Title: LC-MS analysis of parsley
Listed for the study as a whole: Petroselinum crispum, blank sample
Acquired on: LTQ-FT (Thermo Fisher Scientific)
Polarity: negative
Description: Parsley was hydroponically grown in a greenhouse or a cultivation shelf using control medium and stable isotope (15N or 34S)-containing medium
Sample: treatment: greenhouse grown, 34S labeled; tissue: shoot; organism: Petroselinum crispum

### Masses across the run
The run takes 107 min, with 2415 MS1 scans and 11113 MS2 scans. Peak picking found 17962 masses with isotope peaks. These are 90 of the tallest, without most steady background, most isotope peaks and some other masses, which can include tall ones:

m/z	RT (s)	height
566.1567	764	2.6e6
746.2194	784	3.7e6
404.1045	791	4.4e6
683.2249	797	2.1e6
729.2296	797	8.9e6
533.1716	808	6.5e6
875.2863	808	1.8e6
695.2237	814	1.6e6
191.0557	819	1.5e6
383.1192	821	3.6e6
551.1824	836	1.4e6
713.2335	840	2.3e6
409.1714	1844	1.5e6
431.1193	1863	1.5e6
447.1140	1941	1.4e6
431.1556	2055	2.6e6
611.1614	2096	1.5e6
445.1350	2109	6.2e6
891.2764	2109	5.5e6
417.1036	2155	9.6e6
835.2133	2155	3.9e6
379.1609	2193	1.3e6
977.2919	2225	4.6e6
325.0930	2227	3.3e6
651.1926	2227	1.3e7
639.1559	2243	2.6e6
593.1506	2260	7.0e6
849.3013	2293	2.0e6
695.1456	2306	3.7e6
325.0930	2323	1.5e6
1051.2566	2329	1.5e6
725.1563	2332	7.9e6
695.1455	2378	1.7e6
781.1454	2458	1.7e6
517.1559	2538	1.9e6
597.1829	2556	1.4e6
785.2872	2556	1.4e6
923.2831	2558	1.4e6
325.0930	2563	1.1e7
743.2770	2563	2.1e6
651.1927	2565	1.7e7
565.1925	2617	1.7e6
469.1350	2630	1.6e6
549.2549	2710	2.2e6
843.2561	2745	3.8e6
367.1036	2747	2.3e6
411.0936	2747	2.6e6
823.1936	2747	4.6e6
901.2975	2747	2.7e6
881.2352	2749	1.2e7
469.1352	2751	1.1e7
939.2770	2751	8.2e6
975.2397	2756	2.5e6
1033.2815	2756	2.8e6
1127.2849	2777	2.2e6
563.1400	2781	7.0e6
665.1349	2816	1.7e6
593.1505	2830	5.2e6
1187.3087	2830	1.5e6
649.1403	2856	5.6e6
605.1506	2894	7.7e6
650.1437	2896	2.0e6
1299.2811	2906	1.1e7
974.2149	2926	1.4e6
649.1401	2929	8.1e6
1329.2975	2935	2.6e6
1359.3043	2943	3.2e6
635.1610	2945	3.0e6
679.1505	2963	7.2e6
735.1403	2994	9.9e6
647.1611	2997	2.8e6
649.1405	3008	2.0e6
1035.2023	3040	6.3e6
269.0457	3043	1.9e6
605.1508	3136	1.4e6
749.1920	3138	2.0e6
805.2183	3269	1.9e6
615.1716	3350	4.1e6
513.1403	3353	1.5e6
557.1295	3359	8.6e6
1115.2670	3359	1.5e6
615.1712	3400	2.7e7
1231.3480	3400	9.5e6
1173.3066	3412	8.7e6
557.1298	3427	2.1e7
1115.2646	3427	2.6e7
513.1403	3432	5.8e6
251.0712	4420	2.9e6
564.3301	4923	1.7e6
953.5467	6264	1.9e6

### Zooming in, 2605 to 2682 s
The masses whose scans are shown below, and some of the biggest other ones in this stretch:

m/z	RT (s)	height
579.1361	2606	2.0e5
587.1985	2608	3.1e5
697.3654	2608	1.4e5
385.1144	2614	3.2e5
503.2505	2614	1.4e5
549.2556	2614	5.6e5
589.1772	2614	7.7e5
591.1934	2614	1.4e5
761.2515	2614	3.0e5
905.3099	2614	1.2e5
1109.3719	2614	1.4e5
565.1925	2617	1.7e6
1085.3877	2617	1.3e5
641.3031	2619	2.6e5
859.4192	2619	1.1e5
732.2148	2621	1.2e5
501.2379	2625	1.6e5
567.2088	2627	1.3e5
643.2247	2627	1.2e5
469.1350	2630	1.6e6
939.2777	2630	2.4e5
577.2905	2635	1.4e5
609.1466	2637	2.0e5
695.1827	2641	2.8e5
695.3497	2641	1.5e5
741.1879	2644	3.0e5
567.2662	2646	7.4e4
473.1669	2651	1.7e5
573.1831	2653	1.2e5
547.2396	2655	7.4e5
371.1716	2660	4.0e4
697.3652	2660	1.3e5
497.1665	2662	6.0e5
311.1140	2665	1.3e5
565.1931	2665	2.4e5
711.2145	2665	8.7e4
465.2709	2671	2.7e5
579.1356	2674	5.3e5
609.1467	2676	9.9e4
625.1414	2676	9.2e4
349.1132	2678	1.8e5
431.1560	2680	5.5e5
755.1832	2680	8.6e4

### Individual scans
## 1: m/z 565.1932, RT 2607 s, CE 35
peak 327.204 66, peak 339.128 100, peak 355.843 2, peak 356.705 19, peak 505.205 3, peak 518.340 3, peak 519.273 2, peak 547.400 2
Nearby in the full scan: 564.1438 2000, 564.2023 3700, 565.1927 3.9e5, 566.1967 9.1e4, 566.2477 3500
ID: Best ion formula, uncertain: C27H33O13-. Confidence 0.59.
Assigned peaks: 339.128: C13H23O10-

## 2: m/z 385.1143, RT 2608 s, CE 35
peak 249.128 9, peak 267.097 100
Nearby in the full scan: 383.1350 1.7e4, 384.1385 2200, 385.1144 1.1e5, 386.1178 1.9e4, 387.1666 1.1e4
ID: Best ion formula, uncertain: C17H21O10-. This scan alone may not settle the call. Some main peaks are unassigned, so the spectrum may be mixed.

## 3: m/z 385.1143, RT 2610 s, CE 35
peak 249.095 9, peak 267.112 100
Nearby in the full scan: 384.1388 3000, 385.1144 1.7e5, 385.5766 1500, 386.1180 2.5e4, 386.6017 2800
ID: Best ion formula, uncertain: C17H21O10-. This scan alone may not settle the call. Some main peaks are unassigned, so the spectrum may be mixed.

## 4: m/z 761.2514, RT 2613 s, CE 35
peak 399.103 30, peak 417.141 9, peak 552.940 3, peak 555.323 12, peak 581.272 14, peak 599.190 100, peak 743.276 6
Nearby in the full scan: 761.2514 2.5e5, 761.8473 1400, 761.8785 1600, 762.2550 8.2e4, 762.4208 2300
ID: Composition C33H45O20-; not identified further. This scan alone may not settle the call. Some main peaks are unassigned, so the spectrum may be mixed.

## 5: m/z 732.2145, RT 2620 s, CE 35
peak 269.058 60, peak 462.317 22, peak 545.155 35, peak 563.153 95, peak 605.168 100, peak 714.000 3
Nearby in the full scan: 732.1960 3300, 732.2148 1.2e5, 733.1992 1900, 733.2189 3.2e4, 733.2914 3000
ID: Ranked ion formulas (unconfirmed): C26H44N3O17P2- 0.89. If right, neutral C26H45N3O17P2, [M-H]-.

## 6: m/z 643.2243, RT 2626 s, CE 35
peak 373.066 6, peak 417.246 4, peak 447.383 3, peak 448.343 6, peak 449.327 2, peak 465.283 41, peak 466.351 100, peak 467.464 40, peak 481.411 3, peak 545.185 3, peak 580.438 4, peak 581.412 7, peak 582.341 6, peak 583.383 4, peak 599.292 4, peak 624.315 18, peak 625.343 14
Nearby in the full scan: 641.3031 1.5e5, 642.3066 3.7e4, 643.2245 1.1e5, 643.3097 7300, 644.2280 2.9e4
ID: Best ion formula, uncertain: C29H39O16-. This scan alone may not settle the call. Some main peaks are unassigned, so the spectrum may be mixed.

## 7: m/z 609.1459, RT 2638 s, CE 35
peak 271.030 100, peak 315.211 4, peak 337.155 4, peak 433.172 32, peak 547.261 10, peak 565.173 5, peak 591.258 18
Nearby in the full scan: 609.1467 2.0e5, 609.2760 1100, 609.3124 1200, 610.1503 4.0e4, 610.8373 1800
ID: [M-H]- of C27H30O16; a weak lead is RUTIN, CC1OC(OCC2OC(Oc3c(-c4ccc(O)c(O)c4)oc4cc(O)cc(O)c4c3=O)C(O)C(O)C2O)C(O)C(O)C1O or something close to it. Confidence 0.52.
Ranked candidates for C27H30O16 [M-H]-: RUTIN, CC1OC(OCC2OC(Oc3c(-c4ccc(O)c(O)c4)oc4cc(O)cc(O)c4c3=O)C(O)C(O)C2O)C(O)C(O)C1O, p=29%; something else, p=71%
Assigned peaks: 271.030: C7H11O11-

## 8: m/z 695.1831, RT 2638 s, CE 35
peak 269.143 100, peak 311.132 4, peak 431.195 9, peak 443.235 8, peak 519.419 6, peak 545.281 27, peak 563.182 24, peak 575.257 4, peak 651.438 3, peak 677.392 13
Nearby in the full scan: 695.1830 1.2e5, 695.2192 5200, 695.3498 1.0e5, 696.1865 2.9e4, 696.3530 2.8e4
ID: Best ion formula, uncertain: C31H35O18-. Another ion of the same compound would help confirm this. Some main peaks are unassigned, so the spectrum may be mixed.

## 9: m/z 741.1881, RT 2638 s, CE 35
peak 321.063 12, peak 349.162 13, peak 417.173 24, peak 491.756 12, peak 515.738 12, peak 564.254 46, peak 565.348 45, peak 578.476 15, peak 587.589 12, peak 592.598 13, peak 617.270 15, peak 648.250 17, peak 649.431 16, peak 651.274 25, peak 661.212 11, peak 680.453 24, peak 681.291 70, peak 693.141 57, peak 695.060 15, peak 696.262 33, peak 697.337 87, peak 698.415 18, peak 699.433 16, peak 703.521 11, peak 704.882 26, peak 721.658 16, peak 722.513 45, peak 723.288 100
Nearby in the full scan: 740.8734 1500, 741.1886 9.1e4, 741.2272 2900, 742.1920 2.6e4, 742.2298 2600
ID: Best ion formula, uncertain: C32H37O20-. Some main peaks are unassigned, so the spectrum may be mixed.

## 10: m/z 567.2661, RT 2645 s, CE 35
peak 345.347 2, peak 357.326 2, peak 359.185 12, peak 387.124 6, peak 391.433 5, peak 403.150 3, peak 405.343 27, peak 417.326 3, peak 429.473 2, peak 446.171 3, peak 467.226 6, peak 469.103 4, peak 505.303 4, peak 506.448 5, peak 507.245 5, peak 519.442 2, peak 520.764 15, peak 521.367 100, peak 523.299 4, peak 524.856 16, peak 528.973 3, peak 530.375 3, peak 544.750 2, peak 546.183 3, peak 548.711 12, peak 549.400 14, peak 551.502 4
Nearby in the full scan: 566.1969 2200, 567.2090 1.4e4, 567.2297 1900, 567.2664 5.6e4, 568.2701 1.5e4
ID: Best ion formula, uncertain: C25H43O14-. This scan alone may not settle the call. Some main peaks are unassigned, so the spectrum may be mixed.

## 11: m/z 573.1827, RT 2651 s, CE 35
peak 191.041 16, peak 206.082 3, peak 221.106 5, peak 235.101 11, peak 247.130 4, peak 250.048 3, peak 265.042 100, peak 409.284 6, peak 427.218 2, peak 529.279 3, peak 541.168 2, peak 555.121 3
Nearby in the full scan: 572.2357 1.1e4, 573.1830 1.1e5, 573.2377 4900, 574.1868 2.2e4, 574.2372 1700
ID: No confident match or formula.

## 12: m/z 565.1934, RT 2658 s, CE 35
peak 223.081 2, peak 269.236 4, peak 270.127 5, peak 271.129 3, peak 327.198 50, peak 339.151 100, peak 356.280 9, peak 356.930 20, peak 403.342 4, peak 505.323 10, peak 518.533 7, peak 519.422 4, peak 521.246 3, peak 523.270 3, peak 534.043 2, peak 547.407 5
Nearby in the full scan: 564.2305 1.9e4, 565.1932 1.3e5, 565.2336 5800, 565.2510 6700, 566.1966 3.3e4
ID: Ranked ion formulas (unconfirmed): C28H29N4O9- 0.12.

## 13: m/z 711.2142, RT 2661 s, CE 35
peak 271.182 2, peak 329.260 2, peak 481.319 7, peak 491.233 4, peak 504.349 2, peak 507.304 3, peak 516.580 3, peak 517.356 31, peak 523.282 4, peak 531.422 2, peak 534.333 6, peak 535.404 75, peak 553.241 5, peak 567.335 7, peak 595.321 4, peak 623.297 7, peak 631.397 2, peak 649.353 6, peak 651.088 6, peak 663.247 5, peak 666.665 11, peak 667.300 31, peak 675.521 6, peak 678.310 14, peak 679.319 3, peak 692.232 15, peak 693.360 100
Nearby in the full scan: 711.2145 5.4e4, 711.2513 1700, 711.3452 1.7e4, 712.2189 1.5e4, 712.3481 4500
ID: Best ion formula, uncertain: C32H39O18-. This scan alone may not settle the call. Some main peaks are unassigned, so the spectrum may be mixed.

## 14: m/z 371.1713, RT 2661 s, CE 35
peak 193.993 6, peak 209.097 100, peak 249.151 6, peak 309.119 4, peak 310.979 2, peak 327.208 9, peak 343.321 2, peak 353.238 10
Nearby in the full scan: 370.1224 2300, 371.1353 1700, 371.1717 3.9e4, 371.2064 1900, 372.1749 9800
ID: Ranked ion formulas (unconfirmed): C18H27O8- 0.44.

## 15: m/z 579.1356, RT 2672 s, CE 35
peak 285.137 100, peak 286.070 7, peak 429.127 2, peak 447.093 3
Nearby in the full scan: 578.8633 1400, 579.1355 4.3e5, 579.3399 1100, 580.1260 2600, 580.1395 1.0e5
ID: Composition C26H27O15-; not identified further. This scan alone may not settle the call. Some main peaks are unassigned, so the spectrum may be mixed.

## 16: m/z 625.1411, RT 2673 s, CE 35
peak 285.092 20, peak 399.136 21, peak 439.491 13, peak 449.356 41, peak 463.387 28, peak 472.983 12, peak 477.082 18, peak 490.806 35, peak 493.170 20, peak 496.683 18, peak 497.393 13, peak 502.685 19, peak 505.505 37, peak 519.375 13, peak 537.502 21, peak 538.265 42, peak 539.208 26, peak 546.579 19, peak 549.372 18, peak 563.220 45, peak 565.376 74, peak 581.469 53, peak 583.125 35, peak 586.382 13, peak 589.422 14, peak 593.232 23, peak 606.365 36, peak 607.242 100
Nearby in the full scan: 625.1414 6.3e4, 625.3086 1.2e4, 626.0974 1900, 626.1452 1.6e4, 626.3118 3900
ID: Best ion formula, uncertain: C27H29O17-. Some main peaks are unassigned, so the spectrum may be mixed.

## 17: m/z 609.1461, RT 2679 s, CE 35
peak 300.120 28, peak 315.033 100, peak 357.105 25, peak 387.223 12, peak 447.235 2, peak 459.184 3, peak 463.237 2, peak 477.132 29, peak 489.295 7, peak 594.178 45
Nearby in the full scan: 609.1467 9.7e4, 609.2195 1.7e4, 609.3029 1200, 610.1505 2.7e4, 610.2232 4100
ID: Best ion formula, uncertain: C27H29O16-. This scan alone may not settle the call.

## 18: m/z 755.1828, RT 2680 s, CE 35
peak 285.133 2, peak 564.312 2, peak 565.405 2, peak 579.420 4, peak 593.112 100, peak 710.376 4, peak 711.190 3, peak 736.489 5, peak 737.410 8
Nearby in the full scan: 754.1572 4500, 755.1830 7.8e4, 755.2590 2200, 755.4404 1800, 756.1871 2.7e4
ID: Best ion formula, uncertain: C36H35O18-. Confidence 0.54.
Assigned peaks: 593.112: C26H25O16-

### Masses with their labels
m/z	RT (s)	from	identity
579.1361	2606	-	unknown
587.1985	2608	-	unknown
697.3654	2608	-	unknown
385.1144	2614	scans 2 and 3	tentatively C17H21O10- (the spectrum may be mixed)
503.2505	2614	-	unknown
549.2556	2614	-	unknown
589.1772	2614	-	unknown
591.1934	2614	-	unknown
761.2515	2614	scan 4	probably C33H45O20- (the spectrum may be mixed)
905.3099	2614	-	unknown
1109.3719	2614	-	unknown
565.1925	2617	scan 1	tentatively C27H33O13-
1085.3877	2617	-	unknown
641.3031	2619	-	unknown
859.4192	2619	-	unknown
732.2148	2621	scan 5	unknown
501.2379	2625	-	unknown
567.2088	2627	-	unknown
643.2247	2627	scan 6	tentatively C29H39O16- (the spectrum may be mixed)
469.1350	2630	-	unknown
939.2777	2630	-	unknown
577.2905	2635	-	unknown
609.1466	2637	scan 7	tentatively RUTIN or an isomer, C27H30O16 [M-H]-
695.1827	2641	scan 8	tentatively C31H35O18- (the spectrum may be mixed)
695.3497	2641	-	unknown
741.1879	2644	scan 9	tentatively C32H37O20- (the spectrum may be mixed)
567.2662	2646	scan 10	tentatively C25H43O14- (the spectrum may be mixed)
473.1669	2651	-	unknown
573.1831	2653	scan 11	unknown
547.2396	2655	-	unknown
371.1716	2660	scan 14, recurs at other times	unknown (perhaps background, or a peak's tail)
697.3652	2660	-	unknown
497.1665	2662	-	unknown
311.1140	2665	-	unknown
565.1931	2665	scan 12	unknown
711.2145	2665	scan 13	tentatively C32H39O18- (the spectrum may be mixed)
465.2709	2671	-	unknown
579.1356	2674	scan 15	probably C26H27O15- (the spectrum may be mixed)
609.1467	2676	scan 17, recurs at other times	tentatively C27H29O16- (perhaps background, or a peak's tail)
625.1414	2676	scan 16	tentatively C27H29O17- (the spectrum may be mixed)
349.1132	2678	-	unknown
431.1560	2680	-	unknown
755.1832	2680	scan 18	tentatively C36H35O18-